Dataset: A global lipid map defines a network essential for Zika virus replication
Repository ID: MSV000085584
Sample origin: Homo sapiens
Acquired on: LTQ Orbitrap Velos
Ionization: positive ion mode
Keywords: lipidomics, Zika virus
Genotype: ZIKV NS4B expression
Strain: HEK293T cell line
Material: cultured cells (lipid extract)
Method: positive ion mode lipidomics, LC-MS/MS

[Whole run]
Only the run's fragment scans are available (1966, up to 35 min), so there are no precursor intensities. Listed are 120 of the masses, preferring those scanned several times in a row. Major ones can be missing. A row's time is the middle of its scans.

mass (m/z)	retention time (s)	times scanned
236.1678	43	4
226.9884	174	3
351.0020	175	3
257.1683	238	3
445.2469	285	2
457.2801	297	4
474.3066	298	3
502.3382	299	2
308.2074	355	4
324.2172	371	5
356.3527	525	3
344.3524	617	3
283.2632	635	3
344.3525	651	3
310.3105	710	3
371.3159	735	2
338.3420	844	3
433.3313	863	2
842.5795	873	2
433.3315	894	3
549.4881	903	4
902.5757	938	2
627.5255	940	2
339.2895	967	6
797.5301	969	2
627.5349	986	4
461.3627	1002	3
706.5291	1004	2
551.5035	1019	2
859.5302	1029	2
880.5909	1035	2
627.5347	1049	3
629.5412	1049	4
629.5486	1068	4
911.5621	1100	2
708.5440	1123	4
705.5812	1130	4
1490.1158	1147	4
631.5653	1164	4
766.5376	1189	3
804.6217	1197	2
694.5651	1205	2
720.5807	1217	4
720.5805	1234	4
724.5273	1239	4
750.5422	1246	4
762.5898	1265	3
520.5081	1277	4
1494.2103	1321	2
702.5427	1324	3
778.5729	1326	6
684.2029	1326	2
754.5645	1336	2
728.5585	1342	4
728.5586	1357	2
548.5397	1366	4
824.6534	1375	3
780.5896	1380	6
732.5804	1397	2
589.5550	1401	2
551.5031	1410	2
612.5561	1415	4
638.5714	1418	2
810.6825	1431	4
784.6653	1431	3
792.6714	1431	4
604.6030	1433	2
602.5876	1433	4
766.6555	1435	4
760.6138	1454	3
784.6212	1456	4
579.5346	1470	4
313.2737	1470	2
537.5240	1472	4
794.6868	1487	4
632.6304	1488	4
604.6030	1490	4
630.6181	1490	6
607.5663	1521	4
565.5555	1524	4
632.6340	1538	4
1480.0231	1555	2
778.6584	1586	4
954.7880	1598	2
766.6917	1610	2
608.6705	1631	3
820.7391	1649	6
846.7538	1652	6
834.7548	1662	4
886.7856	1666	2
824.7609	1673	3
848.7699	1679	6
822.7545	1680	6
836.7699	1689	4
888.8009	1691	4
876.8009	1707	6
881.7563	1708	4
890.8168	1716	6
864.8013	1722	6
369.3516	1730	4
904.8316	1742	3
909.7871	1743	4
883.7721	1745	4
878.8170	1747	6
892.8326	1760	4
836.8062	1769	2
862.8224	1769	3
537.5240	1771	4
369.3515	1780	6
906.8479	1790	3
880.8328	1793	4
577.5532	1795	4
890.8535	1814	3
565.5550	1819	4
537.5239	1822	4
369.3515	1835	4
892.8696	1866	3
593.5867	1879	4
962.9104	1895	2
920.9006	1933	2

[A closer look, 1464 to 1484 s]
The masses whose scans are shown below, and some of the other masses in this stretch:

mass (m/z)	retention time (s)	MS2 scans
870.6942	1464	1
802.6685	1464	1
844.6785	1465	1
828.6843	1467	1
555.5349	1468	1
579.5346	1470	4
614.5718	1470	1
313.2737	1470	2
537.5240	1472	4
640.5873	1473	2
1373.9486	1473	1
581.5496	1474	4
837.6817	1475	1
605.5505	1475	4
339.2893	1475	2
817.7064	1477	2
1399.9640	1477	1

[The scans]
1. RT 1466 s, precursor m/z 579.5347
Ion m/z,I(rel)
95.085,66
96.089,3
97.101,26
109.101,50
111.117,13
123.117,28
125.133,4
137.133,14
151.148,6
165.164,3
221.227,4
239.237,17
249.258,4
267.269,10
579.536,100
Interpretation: Best ion formula, uncertain: C37H71O4+.

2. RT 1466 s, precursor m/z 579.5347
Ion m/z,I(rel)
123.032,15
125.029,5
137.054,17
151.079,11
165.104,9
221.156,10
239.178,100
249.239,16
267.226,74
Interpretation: The ion is C37H71O4+. A better scan would help confirm this.

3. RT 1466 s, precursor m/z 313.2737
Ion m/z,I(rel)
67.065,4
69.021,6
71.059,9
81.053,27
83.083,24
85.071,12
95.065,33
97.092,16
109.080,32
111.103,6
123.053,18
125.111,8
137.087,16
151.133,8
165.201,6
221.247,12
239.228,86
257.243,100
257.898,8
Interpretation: Best ion formula, uncertain: C19H37O3+. A better scan would help confirm this. Some main peaks are unassigned, so the spectrum may be mixed.

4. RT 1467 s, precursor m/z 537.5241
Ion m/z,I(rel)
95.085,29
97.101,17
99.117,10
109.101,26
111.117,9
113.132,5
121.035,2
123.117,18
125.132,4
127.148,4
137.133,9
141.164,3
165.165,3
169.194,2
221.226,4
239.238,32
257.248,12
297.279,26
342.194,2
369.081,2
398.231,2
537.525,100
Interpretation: Ranked ion formulas (unconfirmed): C35H69O3+, score 0.86. Top candidate: [M+H]+ of C35H68O3. Fragments with one fitting formula: 123.117 C9H15+, 109.101 C8H13+, 99.117 C7H15+, 97.101 C7H13+, 95.085 C7H11+.

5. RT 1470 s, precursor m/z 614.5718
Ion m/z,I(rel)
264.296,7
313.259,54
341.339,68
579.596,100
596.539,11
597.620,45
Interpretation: Best ion formula, uncertain: C37H76NO5+. A better scan would help confirm this.

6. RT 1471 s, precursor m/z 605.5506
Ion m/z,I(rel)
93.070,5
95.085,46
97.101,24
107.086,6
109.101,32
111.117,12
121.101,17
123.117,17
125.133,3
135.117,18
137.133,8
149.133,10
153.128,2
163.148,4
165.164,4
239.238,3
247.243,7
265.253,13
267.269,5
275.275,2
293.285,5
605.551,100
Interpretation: The ion is C39H73O4+. Class: Glycerolipids.

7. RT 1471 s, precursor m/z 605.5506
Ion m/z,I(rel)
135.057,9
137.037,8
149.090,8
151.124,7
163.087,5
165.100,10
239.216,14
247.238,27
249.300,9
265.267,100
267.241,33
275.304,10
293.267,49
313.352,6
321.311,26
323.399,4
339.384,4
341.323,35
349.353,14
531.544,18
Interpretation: Best ion formula, uncertain: C39H73O4+.

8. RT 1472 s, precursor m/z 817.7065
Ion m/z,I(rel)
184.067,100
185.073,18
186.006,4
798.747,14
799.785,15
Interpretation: Best ion formula, uncertain: C55H93O4+. Some main peaks are unassigned, so the spectrum may be mixed.

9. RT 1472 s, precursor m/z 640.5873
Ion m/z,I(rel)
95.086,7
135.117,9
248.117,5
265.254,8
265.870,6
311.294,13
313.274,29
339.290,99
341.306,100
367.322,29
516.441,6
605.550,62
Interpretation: DG 18:0_18:1, C39H74O5, [M+NH4]+; diacylglycerol by its class-specific fragments.

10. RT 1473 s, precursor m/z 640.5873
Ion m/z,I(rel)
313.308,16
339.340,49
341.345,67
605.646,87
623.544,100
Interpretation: Best ion formula, uncertain: C39H78NO5+. Some main peaks are unassigned, so the spectrum may be mixed.

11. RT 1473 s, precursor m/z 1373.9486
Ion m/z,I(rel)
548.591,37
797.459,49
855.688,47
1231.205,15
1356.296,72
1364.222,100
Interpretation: Best ion formula, uncertain: C75H139O17P2+. Another ion of the same compound would help confirm this. Some main peaks are unassigned, so the spectrum may be mixed.

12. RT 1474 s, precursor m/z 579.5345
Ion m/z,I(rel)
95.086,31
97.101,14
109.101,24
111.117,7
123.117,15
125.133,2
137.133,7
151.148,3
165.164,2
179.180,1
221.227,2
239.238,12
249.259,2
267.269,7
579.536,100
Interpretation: The ion is C37H71O4+. Class: Glycerolipids.

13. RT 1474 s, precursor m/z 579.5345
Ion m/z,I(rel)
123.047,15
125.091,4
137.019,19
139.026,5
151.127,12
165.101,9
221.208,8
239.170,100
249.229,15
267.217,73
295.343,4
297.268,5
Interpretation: The ion is C37H71O4+. A better scan would help confirm this.

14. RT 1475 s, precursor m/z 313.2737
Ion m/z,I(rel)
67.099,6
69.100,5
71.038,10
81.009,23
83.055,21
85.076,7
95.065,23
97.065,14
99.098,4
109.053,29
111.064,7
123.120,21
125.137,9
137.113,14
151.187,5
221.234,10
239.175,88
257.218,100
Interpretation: The ion is C19H37O3+. A better scan would help confirm this. Some main peaks are unassigned, so the spectrum may be mixed.

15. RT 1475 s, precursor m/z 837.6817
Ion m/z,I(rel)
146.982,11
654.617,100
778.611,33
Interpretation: Likely the lipid SM 42:1;O2 (C47H95N2O6P, [M+Na]+).

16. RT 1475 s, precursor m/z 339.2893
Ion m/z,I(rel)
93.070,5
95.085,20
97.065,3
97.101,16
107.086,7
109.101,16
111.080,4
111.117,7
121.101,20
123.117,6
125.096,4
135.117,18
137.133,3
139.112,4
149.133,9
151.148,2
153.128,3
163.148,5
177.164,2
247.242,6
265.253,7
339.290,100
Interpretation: The ion is C21H39O3+.

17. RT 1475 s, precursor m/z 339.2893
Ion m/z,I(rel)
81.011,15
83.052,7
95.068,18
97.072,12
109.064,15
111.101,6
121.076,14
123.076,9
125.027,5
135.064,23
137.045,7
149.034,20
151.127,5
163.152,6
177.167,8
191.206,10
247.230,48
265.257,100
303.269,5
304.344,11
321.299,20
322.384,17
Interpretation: The ion is C21H39O3+. A better scan would help confirm this. Some main peaks are unassigned, so the spectrum may be mixed.

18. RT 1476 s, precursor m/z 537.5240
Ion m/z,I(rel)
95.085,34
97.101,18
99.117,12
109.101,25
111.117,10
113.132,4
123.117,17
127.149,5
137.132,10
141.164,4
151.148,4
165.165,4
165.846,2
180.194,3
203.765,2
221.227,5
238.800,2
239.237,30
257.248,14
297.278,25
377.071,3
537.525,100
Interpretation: Ranked ion formulas (unconfirmed): C35H69O3+, score 0.84. Top candidate: [M+H]+ of C35H68O3. Fragments with one fitting formula: 123.117 C9H15+, 109.101 C8H13+, 99.117 C7H15+, 97.101 C7H13+, 95.085 C7H11+.

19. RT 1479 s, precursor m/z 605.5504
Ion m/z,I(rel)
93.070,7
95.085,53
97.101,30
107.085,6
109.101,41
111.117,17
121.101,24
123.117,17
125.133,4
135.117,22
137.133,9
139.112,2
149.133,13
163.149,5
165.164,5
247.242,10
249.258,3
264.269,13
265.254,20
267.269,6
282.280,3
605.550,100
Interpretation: Likely formula C39H74O5 ([M+H-H2O]+, ion C39H73O4+). Class: Glycerolipids.

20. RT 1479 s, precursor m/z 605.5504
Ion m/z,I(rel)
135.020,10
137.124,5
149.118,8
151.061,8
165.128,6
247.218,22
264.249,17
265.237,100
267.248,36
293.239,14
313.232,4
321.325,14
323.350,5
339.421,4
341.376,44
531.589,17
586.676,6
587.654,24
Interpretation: Best ion formula, uncertain: C39H73O4+.

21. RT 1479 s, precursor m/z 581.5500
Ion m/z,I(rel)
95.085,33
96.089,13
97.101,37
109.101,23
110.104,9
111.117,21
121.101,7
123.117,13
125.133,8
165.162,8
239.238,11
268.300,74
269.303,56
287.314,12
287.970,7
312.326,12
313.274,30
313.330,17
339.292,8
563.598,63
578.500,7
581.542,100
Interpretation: Fragments with one fitting formula: 123.117 C9H15+, 111.117 C8H15+, 109.101 C8H13+, 97.101 C7H13+, 95.085 C7H11+.

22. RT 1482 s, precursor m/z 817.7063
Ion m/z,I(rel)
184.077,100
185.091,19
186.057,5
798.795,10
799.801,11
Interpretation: Best ion formula, uncertain: C47H96N2O6P+. What was isolated is the M+2 isotope of that ion.

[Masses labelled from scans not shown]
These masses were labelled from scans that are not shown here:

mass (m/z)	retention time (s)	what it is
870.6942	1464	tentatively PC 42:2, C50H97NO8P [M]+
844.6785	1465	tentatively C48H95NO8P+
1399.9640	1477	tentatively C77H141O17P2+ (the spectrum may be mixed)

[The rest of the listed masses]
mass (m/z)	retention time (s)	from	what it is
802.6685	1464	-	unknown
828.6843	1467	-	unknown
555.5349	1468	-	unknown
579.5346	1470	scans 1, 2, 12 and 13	tentatively C37H71O4+
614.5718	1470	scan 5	tentatively C37H76NO5+
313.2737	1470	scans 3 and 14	tentatively C19H37O3+ (the spectrum may be mixed)
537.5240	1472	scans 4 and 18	unknown
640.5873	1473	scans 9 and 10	DG 18:0_18:1, C39H74O5 [M+NH4]+
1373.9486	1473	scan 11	tentatively C75H139O17P2+ (the spectrum may be mixed)
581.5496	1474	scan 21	unknown
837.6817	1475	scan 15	likely SM 42:1;O2, C47H95N2O6P [M+Na]+
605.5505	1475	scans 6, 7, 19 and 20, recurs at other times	probably C39H74O5 [M+H-H2O]+ (perhaps background, or a peak's tail)
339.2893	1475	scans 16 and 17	C21H39O3+
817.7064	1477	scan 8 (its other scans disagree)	tentatively C55H93O4+ (the spectrum may be mixed)